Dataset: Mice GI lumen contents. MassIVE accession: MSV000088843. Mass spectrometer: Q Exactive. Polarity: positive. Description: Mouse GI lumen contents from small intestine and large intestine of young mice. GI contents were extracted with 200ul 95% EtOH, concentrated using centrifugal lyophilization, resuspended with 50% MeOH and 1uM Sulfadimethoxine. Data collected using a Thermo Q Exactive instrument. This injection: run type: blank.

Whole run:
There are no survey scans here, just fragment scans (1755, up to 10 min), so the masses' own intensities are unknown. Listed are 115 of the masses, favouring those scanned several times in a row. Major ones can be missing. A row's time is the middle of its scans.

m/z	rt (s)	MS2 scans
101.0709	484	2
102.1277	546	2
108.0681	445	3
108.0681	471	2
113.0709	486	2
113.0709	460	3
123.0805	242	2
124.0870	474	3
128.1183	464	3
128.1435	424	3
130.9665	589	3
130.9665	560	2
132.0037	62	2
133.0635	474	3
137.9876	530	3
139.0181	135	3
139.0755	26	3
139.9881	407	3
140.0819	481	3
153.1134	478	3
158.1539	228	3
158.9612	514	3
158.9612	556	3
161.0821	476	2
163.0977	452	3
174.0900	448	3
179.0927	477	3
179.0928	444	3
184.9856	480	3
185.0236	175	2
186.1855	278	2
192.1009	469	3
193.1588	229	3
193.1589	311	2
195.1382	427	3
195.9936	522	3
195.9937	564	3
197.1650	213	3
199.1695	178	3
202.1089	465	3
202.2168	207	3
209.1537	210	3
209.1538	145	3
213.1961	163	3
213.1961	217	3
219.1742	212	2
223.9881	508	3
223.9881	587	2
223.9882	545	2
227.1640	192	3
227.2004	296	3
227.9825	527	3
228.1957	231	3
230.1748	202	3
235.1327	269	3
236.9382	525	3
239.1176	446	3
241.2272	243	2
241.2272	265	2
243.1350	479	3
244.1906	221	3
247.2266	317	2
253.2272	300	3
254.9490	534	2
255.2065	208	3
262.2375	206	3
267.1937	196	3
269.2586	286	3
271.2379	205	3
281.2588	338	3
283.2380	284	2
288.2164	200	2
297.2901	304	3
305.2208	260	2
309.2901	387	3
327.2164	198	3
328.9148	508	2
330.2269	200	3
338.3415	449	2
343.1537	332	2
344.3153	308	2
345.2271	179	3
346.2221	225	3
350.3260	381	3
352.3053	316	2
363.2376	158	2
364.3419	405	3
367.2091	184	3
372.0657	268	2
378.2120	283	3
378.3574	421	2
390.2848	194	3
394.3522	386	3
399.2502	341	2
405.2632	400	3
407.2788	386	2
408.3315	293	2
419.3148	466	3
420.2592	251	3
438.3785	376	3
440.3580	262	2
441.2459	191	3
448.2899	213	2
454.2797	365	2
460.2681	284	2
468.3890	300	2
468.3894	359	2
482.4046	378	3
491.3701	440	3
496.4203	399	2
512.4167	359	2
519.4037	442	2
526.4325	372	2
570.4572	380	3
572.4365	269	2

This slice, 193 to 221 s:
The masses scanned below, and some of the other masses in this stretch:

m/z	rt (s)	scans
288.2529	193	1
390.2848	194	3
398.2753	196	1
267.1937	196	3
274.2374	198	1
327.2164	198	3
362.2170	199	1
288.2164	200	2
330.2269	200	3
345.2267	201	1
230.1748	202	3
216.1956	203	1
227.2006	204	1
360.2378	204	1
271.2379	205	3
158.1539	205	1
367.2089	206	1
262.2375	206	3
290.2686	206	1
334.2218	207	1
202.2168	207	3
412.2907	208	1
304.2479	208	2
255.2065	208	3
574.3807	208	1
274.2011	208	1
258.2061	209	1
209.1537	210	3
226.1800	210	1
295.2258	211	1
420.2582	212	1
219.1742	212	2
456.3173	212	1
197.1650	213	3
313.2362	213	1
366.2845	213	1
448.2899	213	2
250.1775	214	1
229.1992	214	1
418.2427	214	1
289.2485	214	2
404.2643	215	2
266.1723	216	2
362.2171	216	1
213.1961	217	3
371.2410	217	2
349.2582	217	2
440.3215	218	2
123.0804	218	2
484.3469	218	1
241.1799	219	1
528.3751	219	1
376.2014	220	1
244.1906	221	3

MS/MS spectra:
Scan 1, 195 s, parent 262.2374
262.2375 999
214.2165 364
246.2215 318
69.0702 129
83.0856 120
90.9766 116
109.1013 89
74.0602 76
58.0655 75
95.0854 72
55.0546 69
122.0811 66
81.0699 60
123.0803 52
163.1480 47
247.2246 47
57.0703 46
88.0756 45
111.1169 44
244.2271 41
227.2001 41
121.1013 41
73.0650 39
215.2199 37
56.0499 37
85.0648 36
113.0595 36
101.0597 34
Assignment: Ion formula probably C14H32NO3+.
Peaks:
  55.0546 C4H7+
  57.0703 C4H9+
  69.0702 C5H9+
  73.0650 C4H9O+
  81.0699 C6H9+
  83.0856 C6H11+
  85.0648 C5H9O+
  95.0854 C7H11+
  101.0597 C5H9O2+
  109.1013 C8H13+
  111.1169 C8H15+
  113.0595 C6H9O2+
  123.0803 C8H11O+
  163.1480 C12H19+
  214.2165 C13H28NO+ loss of CH4O2
  227.2001 C14H27O2+ loss of H2O + NH3
  244.2271 C14H30NO2+ loss of H2O
  262.2375 C14H32NO3+ precursor

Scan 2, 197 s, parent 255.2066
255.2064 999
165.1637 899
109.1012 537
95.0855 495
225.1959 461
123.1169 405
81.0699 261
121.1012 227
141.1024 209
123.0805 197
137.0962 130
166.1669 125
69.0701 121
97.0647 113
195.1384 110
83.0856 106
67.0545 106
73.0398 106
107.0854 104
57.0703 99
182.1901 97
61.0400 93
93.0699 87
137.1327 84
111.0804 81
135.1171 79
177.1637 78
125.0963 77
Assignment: Ion formula probably C14H27N2O2+.
Peaks:
  57.0703 C4H9+
  67.0545 C5H7+
  69.0701 C5H9+
  73.0398 C2H5N2O+
  81.0699 C6H9+
  83.0856 C6H11+
  93.0699 C7H9+
  95.0855 C7H11+
  97.0647 C6H9O+
  107.0854 C8H11+
  109.1012 C8H13+
  111.0804 C7H11O+
  123.0805 C8H11O+
  125.0963 C8H13O+
  135.1171 C10H15+
  137.0962 C9H13O+
  137.1327 C10H17+
  141.1024 C7H13N2O+
  165.1637 C12H21+ loss of C2H6N2O2
  177.1637 C13H21+ loss of CH6N2O2
  182.1901 C12H24N+ loss of C2H3NO2
  195.1384 C12H19O2+ loss of C2H8N2
  225.1959 C13H25N2O+ loss of CH2O
  255.2064 C14H27N2O2+ precursor

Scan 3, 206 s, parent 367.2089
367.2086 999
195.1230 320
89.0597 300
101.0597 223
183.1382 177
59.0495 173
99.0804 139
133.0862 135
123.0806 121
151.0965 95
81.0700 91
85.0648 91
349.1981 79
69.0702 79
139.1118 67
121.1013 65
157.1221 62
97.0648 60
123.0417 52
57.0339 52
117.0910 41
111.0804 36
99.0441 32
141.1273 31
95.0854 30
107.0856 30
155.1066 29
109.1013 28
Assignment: Likely formula C18H32O6 ([M+Na]+, ion C18H32NaO6+).
Peaks:
  57.0339 C3H5O+
  59.0495 C3H7O+
  69.0702 C5H9+
  81.0700 C6H9+
  85.0648 C5H9O+
  89.0597 C4H9O2+
  95.0854 C7H11+
  97.0648 C6H9O+
  99.0441 C5H7O2+
  99.0804 C6H11O+
  101.0597 C5H9O2+
  107.0856 C8H11+
  109.1013 C8H13+
  111.0804 C7H11O+
  117.0910 C6H13O2+
  123.0417 C5H8NaO2+
  123.0806 C8H11O+
  133.0862 C6H13O3+
  139.1118 C9H15O+
  141.1273 C9H17O+
  151.0965 C6H15O4+
  155.1066 C9H15O2+
  157.1221 C9H17O2+
  183.1382 C11H19O2+
  195.1230 C8H19O5+
  349.1981 C18H30NaO5+ loss of H2O
  367.2086 C18H32NaO6+ precursor

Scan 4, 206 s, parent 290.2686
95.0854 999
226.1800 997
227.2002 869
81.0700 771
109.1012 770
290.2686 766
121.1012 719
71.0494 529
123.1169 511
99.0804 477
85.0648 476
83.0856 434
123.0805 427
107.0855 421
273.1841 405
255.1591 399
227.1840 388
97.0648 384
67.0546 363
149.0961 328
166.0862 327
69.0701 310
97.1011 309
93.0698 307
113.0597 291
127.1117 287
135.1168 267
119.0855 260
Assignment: Small ions: 85.0648 C5H9O+, 83.0856 C6H11+, 81.0700 C6H9+, 71.0494 C4H7O+, 69.0701 C5H9+, 67.0546 C5H7+.

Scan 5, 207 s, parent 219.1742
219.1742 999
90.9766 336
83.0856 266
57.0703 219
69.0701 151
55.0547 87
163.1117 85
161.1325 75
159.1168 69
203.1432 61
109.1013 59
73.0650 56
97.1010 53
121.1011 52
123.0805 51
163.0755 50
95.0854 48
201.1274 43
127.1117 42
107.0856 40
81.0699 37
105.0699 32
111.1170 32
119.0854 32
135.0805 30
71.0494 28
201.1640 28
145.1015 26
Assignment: The ion is C15H23O+.
Peaks:
  55.0547 C4H7+
  57.0703 C4H9+
  69.0701 C5H9+
  71.0494 C4H7O+
  73.0650 C4H9O+
  81.0699 C6H9+
  83.0856 C6H11+
  95.0854 C7H11+
  97.1010 C7H13+
  105.0699 C8H9+
  107.0856 C8H11+
  109.1013 C8H13+
  111.1170 C8H15+
  119.0854 C9H11+
  123.0805 C8H11O+ loss of C7H12
  127.1117 C8H15O+ loss of C7H8
  135.0805 C9H11O+ loss of C6H12
  145.1015 C11H13+ loss of C4H10O
  159.1168 C12H15+ loss of C3H8O
  161.1325 C12H17+ loss of C3H6O
  163.1117 C11H15O+ loss of C4H8
  201.1640 C15H21+ loss of H2O
  203.1432 C14H19O+ loss of CH4
  219.1742 C15H23O+ precursor

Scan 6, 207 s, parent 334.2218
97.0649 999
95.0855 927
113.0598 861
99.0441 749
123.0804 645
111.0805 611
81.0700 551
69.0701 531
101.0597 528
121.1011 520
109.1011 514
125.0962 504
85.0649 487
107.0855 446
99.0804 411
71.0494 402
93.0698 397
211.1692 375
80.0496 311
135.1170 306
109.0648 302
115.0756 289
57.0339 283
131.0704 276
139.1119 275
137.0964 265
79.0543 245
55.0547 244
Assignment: The ion is C16H32NO6+.
Peaks:
  55.0547 C4H7+
  57.0339 C3H5O+
  69.0701 C5H9+
  71.0494 C4H7O+
  79.0543 C6H7+
  81.0700 C6H9+
  85.0649 C5H9O+
  93.0698 C7H9+
  95.0855 C7H11+
  97.0649 C6H9O+
  99.0441 C5H7O2+
  99.0804 C6H11O+
  101.0597 C5H9O2+
  107.0855 C8H11+
  109.0648 C7H9O+
  109.1011 C8H13+
  111.0805 C7H11O+
  113.0598 C6H9O2+
  115.0756 C6H11O2+
  123.0804 C8H11O+
  125.0962 C8H13O+
  131.0704 C6H11O3+
  135.1170 C10H15+
  137.0964 C9H13O+
  139.1119 C9H15O+
  211.1692 C13H23O2+

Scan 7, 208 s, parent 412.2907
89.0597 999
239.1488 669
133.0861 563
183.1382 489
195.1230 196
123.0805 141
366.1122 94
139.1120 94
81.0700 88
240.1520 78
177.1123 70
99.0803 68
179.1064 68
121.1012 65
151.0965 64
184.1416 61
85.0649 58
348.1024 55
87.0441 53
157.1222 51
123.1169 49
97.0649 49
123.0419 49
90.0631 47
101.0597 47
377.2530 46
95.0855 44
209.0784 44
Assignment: Ion formula probably C19H42NO8+. This spectrum alone may not be enough to confirm it.
Peaks:
  81.0700 C6H9+
  85.0649 C5H9O+
  87.0441 C4H7O2+
  89.0597 C4H9O2+
  95.0855 C7H11+
  97.0649 C6H9O+
  99.0803 C6H11O+
  101.0597 C5H9O2+
  123.0805 C8H11O+
  133.0861 C6H13O3+
  139.1120 C9H15O+
  151.0965 C6H15O4+
  157.1222 C9H17O2+
  177.1123 C8H17O4+
  179.1064 C11H15O2+
  183.1382 C11H19O2+
  195.1230 C8H19O5+
  239.1488 C10H23O6+
  377.2530 C19H37O7+ loss of H2O + NH3

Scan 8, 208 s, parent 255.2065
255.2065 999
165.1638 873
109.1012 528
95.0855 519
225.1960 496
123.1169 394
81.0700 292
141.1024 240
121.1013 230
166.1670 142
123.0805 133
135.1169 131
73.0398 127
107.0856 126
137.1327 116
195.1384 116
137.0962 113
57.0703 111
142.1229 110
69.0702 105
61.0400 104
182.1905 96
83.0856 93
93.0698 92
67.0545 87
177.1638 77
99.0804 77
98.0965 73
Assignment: Ion formula probably C14H27N2O2+.
Peaks:
  57.0703 C4H9+
  67.0545 C5H7+
  69.0702 C5H9+
  73.0398 C2H5N2O+
  81.0700 C6H9+
  83.0856 C6H11+
  93.0698 C7H9+
  95.0855 C7H11+
  98.0965 C6H12N+
  99.0804 C6H11O+
  107.0856 C8H11+
  109.1012 C8H13+
  123.0805 C8H11O+
  135.1169 C10H15+
  137.0962 C9H13O+
  137.1327 C10H17+
  141.1024 C7H13N2O+
  142.1229 C8H16NO+
  165.1638 C12H21+ loss of C2H6N2O2
  177.1638 C13H21+ loss of CH6N2O2
  182.1905 C12H24N+ loss of C2H3NO2
  195.1384 C12H19O2+ loss of C2H8N2
  225.1960 C13H25N2O+ loss of CH2O
  255.2065 C14H27N2O2+ precursor

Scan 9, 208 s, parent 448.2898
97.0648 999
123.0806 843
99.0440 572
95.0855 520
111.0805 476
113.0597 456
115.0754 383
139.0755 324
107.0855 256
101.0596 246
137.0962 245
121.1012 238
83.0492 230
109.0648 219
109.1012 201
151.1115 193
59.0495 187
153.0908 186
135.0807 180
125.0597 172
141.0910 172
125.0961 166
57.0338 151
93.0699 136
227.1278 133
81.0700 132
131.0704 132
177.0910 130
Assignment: Likely formula C22H38O8 ([M+NH4]+, ion C22H42NO8+).
Peaks:
  57.0338 C3H5O+
  59.0495 C3H7O+
  81.0700 C6H9+
  83.0492 C5H7O+
  93.0699 C7H9+
  95.0855 C7H11+
  97.0648 C6H9O+
  99.0440 C5H7O2+
  101.0596 C5H9O2+
  107.0855 C8H11+
  109.0648 C7H9O+
  109.1012 C8H13+
  111.0805 C7H11O+
  113.0597 C6H9O2+
  115.0754 C6H11O2+
  123.0806 C8H11O+
  125.0597 C7H9O2+
  125.0961 C8H13O+
  131.0704 C6H11O3+
  135.0807 C9H11O+
  137.0962 C9H13O+
  139.0755 C8H11O2+
  141.0910 C8H13O2+
  151.1115 C10H15O+
  153.0908 C9H13O2+
  177.0910 C11H13O2+
  227.1278 C12H19O4+

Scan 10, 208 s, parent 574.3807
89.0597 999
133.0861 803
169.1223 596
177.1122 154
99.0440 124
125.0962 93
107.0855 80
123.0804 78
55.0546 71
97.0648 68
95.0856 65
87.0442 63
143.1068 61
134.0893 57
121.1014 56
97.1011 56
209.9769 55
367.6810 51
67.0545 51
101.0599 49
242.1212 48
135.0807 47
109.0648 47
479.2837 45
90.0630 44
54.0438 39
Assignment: Likely formula C26H52O12 ([M+NH4]+, ion C26H56NO12+).
Peaks:
  55.0546 C4H7+
  67.0545 C5H7+
  87.0442 C4H7O2+
  89.0597 C4H9O2+
  95.0856 C7H11+
  97.0648 C6H9O+
  97.1011 C7H13+
  99.0440 C5H7O2+
  101.0599 C5H9O2+
  107.0855 C8H11+
  109.0648 C7H9O+
  123.0804 C8H11O+
  125.0962 C8H13O+
  133.0861 C6H13O3+
  135.0807 C9H11O+
  143.1068 C8H15O2+
  169.1223 C10H17O2+
  177.1122 C8H17O4+
  479.2837 C23H43O10+

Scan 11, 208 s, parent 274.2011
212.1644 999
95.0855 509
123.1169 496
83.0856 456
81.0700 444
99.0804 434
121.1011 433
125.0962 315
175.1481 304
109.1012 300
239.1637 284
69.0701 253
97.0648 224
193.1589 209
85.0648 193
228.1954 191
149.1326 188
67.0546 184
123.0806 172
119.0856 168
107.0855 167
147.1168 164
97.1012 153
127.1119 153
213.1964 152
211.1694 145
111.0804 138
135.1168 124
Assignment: The ion is C14H28NO4+.
Peaks:
  67.0546 C5H7+
  69.0701 C5H9+
  81.0700 C6H9+
  83.0856 C6H11+
  85.0648 C5H9O+
  95.0855 C7H11+
  97.0648 C6H9O+
  97.1012 C7H13+
  99.0804 C6H11O+
  107.0855 C8H11+
  109.1012 C8H13+
  111.0804 C7H11O+
  119.0856 C9H11+
  123.0806 C8H11O+
  125.0962 C8H13O+
  127.1119 C8H15O+
  135.1168 C10H15+
  147.1168 C11H15+
  149.1326 C11H17+
  175.1481 C13H19+
  193.1589 C13H21O+
  211.1694 C13H23O2+ loss of CH5NO2
  212.1644 C12H22NO2+ loss of C2H6O2
  228.1954 C13H26NO2+ loss of CH2O2
  239.1637 C14H23O3+ loss of H2O + NH3

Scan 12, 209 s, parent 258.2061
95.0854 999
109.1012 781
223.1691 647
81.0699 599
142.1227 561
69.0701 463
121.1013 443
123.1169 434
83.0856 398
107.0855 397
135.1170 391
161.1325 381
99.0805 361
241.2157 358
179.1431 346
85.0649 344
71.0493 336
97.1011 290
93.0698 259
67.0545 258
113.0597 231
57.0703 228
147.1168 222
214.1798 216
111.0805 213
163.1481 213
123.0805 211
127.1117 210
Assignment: The ion is C14H28NO3+.
Peaks:
  57.0703 C4H9+
  67.0545 C5H7+
  69.0701 C5H9+
  71.0493 C4H7O+
  81.0699 C6H9+
  83.0856 C6H11+
  85.0649 C5H9O+
  93.0698 C7H9+
  95.0854 C7H11+
  97.1011 C7H13+
  99.0805 C6H11O+
  107.0855 C8H11+
  109.1012 C8H13+
  111.0805 C7H11O+
  113.0597 C6H9O2+
  123.0805 C8H11O+
  127.1117 C8H15O+
  135.1170 C10H15+
  147.1168 C11H15+
  161.1325 C12H17+
  163.1481 C12H19+
  179.1431 C12H19O+
  214.1798 C12H24NO2+ loss of C2H4O
  223.1691 C14H23O2+ loss of H2O + NH3

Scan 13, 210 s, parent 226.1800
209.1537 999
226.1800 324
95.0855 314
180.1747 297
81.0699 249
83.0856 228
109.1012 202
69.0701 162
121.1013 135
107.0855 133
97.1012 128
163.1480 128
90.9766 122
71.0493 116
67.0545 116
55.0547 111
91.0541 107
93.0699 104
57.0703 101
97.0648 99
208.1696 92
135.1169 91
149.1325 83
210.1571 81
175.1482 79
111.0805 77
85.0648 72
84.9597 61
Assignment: Ion formula probably C13H24NO2+.
Peaks:
  55.0547 C4H7+
  57.0703 C4H9+
  67.0545 C5H7+
  69.0701 C5H9+
  71.0493 C4H7O+
  81.0699 C6H9+
  83.0856 C6H11+
  85.0648 C5H9O+
  91.0541 C7H7+
  93.0699 C7H9+
  95.0855 C7H11+
  97.0648 C6H9O+
  97.1012 C7H13+
  107.0855 C8H11+
  109.1012 C8H13+
  111.0805 C7H11O+
  135.1169 C10H15+ loss of C3H9NO2
  149.1325 C11H17+ loss of C2H7NO2
  163.1480 C12H19+ loss of CH5NO2
  180.1747 C12H22N+ loss of CH2O2
  208.1696 C13H22NO+ loss of H2O
  209.1537 C13H21O2+ loss of NH3
  226.1800 C13H24NO2+ precursor

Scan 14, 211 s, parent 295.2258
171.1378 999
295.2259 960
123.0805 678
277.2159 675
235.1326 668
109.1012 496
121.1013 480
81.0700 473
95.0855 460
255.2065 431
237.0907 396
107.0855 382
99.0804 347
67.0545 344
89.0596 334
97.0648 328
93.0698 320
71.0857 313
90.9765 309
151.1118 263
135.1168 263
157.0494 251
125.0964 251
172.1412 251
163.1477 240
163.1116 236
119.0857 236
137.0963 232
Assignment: Likely formula C18H30O3 ([M+H]+, ion C18H31O3+).
Peaks:
  67.0545 C5H7+
  71.0857 C5H11+
  81.0700 C6H9+
  93.0698 C7H9+
  95.0855 C7H11+
  97.0648 C6H9O+
  99.0804 C6H11O+
  107.0855 C8H11+
  109.1012 C8H13+
  119.0857 C9H11+
  123.0805 C8H11O+
  125.0964 C8H13O+
  135.1168 C10H15+
  137.0963 C9H13O+
  151.1118 C10H15O+
  163.1116 C11H15O+
  163.1477 C12H19+
  171.1378 C10H19O2+
  277.2159 C18H29O2+ loss of H2O
  295.2259 C18H31O3+ precursor

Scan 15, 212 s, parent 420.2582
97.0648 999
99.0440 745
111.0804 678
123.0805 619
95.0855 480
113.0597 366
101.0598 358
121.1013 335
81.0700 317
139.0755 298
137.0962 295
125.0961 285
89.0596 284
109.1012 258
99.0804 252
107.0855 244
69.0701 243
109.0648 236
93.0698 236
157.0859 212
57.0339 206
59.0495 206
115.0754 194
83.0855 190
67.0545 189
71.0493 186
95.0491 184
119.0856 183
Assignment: Likely formula C20H34O8 ([M+NH4]+, ion C20H38NO8+).
Peaks:
  57.0339 C3H5O+
  59.0495 C3H7O+
  67.0545 C5H7+
  69.0701 C5H9+
  71.0493 C4H7O+
  81.0700 C6H9+
  83.0855 C6H11+
  89.0596 C4H9O2+
  93.0698 C7H9+
  95.0491 C6H7O+
  95.0855 C7H11+
  97.0648 C6H9O+
  99.0440 C5H7O2+
  99.0804 C6H11O+
  101.0598 C5H9O2+
  107.0855 C8H11+
  109.0648 C7H9O+
  109.1012 C8H13+
  111.0804 C7H11O+
  113.0597 C6H9O2+
  115.0754 C6H11O2+
  119.0856 C9H11+
  123.0805 C8H11O+
  125.0961 C8H13O+
  137.0962 C9H13O+
  139.0755 C8H11O2+
  157.0859 C8H13O3+

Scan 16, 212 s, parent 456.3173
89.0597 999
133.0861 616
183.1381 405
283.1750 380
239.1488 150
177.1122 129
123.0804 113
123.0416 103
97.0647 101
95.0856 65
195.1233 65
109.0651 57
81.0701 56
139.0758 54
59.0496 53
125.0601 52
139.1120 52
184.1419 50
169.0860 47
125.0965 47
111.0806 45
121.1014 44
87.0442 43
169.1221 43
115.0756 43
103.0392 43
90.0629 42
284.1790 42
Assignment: Candidate ion formulas, none certain: C21H46NO9+, score 0.10. Small ions: 139.1120 C9H15O+, 139.0758 C8H11O2+, 133.0861 C6H13O3+, 125.0601 C7H9O2+, 123.0804 C8H11O+, 109.0651 C7H9O+, 97.0647 C6H9O+, 95.0856 C7H11+, 89.0597 C4H9O2+, 81.0701 C6H9+, 59.0496 C3H7O+. Often a marker: 133.0861 (polyethylene glycol unit), 89.0597 (polyethylene glycol unit); isomers are possible.

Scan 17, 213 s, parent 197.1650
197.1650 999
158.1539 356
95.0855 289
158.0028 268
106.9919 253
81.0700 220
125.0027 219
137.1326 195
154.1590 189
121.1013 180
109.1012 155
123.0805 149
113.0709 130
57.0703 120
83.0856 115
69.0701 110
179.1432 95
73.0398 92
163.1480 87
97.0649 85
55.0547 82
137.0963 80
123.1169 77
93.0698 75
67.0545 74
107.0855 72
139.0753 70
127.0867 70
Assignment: Losses from the precursor: HNCO to 154.1590. Small ions: 154.1590 C10H20N+, 137.1326 C10H17+, 137.0963 C9H13O+, 127.0867 C6H11N2O+, 123.0805 C8H11O+, 113.0709 C5H9N2O+, 109.1012 C8H13+, 107.0855 C8H11+, 97.0649 C6H9O+, 95.0855 C7H11+, 93.0698 C7H9+, 83.0856 C6H11+, 81.0700 C6H9+, 73.0398 C2H5N2O+, 69.0701 C5H9+, 67.0545 C5H7+, 57.0703 C4H9+, 55.0547 C4H7+.

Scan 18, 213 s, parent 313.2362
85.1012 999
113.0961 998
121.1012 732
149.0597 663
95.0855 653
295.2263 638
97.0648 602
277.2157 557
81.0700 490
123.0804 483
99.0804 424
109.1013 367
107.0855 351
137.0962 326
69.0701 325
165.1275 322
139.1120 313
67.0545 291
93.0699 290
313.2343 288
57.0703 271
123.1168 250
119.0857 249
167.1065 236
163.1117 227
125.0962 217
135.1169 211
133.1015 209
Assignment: The ion is C18H33O4+.
Peaks:
  57.0703 C4H9+
  67.0545 C5H7+
  69.0701 C5H9+
  81.0700 C6H9+
  85.1012 C6H13+
  93.0699 C7H9+
  95.0855 C7H11+
  97.0648 C6H9O+
  99.0804 C6H11O+
  107.0855 C8H11+
  109.1013 C8H13+
  113.0961 C7H13O+
  119.0857 C9H11+
  123.0804 C8H11O+
  125.0962 C8H13O+
  133.1015 C10H13+
  135.1169 C10H15+
  137.0962 C9H13O+
  139.1120 C9H15O+
  149.0597 C9H9O2+
  163.1117 C11H15O+
  165.1275 C11H17O+
  167.1065 C10H15O2+
  277.2157 C18H29O2+ loss of 2 H2O
  295.2263 C18H31O3+ loss of H2O
  313.2343 C18H33O4+ precursor

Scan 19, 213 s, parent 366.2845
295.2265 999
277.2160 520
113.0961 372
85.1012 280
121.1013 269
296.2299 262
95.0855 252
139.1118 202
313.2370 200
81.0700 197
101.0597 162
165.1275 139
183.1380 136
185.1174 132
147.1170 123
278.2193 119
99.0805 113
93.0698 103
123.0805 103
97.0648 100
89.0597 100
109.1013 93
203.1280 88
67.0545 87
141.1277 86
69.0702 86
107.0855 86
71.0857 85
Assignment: Ion formula probably C18H40NO6+.
Peaks:
  67.0545 C5H7+
  69.0702 C5H9+
  71.0857 C5H11+
  81.0700 C6H9+
  85.1012 C6H13+
  89.0597 C4H9O2+
  93.0698 C7H9+
  95.0855 C7H11+
  97.0648 C6H9O+
  99.0805 C6H11O+
  101.0597 C5H9O2+
  107.0855 C8H11+
  109.1013 C8H13+
  113.0961 C7H13O+
  123.0805 C8H11O+
  139.1118 C9H15O+
  141.1277 C9H17O+
  147.1170 C11H15+
  165.1275 C11H17O+
  183.1380 C11H19O2+
  185.1174 C10H17O3+
  277.2160 C18H29O2+
  295.2265 C18H31O3+
  313.2370 C18H33O4+ loss of 2 H2O + NH3
Chance of each structure for C18H36O6 [M+NH4]+:
  9,10,12,13-Tetrahydroxyoctadecanoic acid, CCCCCC(O)C(O)CC(O)C(O)CCCCCCCC(=O)O: 0.37
  something else: 0.63

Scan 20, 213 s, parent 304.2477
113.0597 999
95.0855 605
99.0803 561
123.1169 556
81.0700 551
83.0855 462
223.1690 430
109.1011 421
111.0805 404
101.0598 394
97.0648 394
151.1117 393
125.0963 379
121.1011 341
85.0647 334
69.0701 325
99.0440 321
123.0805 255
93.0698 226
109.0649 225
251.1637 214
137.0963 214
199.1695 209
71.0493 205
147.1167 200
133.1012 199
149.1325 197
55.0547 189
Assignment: Candidate ion formulas, none certain: C16H34NO4+, score 0.90. Assuming C16H34NO4+: fragment formulas: 223.1690 C14H23O2+, 199.1695 C12H23O2+, 151.1117 C10H15O+, 149.1325 C11H17+, 147.1167 C11H15+, 137.0963 C9H13O+, 133.1012 C10H13+, 125.0963 C8H13O+, 123.0805 C8H11O+, 113.0597 C6H9O2+, 111.0805 C7H11O+, 109.1011 C8H13+, 109.0649 C7H9O+, 101.0598 C5H9O2+, 99.0803 C6H11O+, 99.0440 C5H7O2+, 97.0648 C6H9O+, 95.0855 C7H11+, 93.0698 C7H9+, 85.0647 C5H9O+, 83.0855 C6H11+, 81.0700 C6H9+, 71.0493 C4H7O+, 69.0701 C5H9+, 55.0547 C4H7+.

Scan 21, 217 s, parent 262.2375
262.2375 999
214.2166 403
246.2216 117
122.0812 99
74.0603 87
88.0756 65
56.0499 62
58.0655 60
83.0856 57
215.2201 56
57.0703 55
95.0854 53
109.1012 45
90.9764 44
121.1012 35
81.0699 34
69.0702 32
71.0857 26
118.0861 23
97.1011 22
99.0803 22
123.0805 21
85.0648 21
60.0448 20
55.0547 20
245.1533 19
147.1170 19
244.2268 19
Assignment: Ion formula probably C14H32NO3+.
Peaks:
  55.0547 C4H7+
  56.0499 C3H6N+
  57.0703 C4H9+
  58.0655 C3H8N+
  60.0448 C2H6NO+
  69.0702 C5H9+
  71.0857 C5H11+
  74.0603 C3H8NO+
  81.0699 C6H9+
  83.0856 C6H11+
  85.0648 C5H9O+
  88.0756 C4H10NO+
  95.0854 C7H11+
  97.1011 C7H13+
  99.0803 C6H11O+
  109.1012 C8H13+
  118.0861 C5H12NO2+
  122.0812 C4H12NO3+
  123.0805 C8H11O+
  214.2166 C13H28NO+ loss of CH4O2
  244.2268 C14H30NO2+ loss of H2O
  262.2375 C14H32NO3+ precursor

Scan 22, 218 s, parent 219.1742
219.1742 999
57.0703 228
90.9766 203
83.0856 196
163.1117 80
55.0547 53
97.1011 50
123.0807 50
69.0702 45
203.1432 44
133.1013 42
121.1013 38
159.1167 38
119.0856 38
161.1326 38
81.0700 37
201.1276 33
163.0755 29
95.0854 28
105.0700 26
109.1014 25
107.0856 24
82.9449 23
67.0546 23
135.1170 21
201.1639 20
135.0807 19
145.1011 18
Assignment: The ion is C15H23O+.
Peaks:
  55.0547 C4H7+
  57.0703 C4H9+
  67.0546 C5H7+
  69.0702 C5H9+
  81.0700 C6H9+
  83.0856 C6H11+
  95.0854 C7H11+
  97.1011 C7H13+
  105.0700 C8H9+
  107.0856 C8H11+
  109.1014 C8H13+
  119.0856 C9H11+
  123.0807 C8H11O+ loss of C7H12
  133.1013 C10H13+ loss of C5H10O
  135.0807 C9H11O+ loss of C6H12
  135.1170 C10H15+ loss of C5H8O
  145.1011 C11H13+ loss of C4H10O
  159.1167 C12H15+ loss of C3H8O
  161.1326 C12H17+ loss of C3H6O
  163.1117 C11H15O+ loss of C4H8
  201.1639 C15H21+ loss of H2O
  203.1432 C14H19O+ loss of CH4
  219.1742 C15H23O+ precursor

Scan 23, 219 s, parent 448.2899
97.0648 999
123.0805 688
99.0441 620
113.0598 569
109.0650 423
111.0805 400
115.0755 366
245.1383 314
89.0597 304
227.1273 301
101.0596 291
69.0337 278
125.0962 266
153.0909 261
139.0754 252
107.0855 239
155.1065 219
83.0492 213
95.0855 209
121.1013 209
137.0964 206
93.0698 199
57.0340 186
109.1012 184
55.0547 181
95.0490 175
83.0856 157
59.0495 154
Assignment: Likely formula C22H38O8 ([M+NH4]+, ion C22H42NO8+).
Peaks:
  55.0547 C4H7+
  57.0340 C3H5O+
  59.0495 C3H7O+
  69.0337 C4H5O+
  83.0492 C5H7O+
  83.0856 C6H11+
  89.0597 C4H9O2+
  93.0698 C7H9+
  95.0490 C6H7O+
  95.0855 C7H11+
  97.0648 C6H9O+
  99.0441 C5H7O2+
  101.0596 C5H9O2+
  107.0855 C8H11+
  109.0650 C7H9O+
  109.1012 C8H13+
  111.0805 C7H11O+
  113.0598 C6H9O2+
  115.0755 C6H11O2+
  123.0805 C8H11O+
  125.0962 C8H13O+
  137.0964 C9H13O+
  139.0754 C8H11O2+
  153.0909 C9H13O2+
  155.1065 C9H15O2+
  227.1273 C12H19O4+
  245.1383 C12H21O5+

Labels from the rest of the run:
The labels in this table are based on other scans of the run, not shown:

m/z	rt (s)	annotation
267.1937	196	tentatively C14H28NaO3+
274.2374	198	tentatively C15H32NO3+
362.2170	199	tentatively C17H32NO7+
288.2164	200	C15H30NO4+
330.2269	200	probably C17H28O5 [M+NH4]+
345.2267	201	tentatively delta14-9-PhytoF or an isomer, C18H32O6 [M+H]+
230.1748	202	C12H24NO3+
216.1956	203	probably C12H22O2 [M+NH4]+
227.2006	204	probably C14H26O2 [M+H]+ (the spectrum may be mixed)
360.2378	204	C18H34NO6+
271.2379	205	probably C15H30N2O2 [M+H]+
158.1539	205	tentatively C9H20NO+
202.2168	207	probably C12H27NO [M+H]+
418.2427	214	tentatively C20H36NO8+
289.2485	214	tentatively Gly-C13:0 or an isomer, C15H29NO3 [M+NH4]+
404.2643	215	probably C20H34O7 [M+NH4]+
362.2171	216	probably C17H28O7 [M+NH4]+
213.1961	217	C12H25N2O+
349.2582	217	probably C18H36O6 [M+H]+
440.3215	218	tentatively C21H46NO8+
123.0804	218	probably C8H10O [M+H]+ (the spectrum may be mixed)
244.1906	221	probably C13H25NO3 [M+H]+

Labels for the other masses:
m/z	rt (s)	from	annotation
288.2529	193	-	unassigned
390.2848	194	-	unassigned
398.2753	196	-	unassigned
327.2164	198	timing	probably [M+H-H2O]+ of the molecule that gives 345.2267 (tentatively delta14-9-PhytoF or an isomer)
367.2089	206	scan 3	probably C18H32O6 [M+Na]+
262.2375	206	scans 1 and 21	tentatively C14H32NO3+
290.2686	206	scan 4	unassigned
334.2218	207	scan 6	C16H32NO6+
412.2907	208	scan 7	tentatively C19H42NO8+
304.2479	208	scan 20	unassigned
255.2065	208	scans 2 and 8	tentatively C14H27N2O2+
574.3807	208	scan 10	probably C26H52O12 [M+NH4]+
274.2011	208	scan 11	C14H28NO4+
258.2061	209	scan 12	C14H28NO3+
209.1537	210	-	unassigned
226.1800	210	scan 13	tentatively C13H24NO2+
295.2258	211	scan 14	probably C18H30O3 [M+H]+
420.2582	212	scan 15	probably C20H34O8 [M+NH4]+
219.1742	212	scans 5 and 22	C15H23O+
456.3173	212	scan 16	unassigned
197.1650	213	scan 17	unassigned
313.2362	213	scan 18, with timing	probably [M+H-2H2O]+ of the molecule that gives 349.2582 (C18H36O6)
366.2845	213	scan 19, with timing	probably [M+NH4]+ of the molecule that gives 349.2582 (C18H36O6)
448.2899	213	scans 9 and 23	probably C22H38O8 [M+NH4]+
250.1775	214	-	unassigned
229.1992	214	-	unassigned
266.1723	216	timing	probably [M+Na]+ of the molecule that gives 244.1906 (C13H25NO3)
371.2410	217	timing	probably [M+Na]+ of the molecule that gives 349.2582 (C18H36O6)
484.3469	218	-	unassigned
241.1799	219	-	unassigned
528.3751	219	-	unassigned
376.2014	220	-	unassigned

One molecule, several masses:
- At 201 s, 2 masses probably come from one molecule, tentatively delta14-9-PhytoF or an isomer (C18H32O6): 345.2267 [M+H]+ and 327.2164 [M+H-H2O]+.
- At 217 s, 4 masses probably come from one molecule, C18H36O6: 349.2582 [M+H]+, 371.2410 [M+Na]+, 366.2845 [M+NH4]+ and 313.2362 [M+H-2H2O]+.
- At 221 s, 2 masses probably come from one molecule, C13H25NO3: 244.1906 [M+H]+ and 266.1723 [M+Na]+.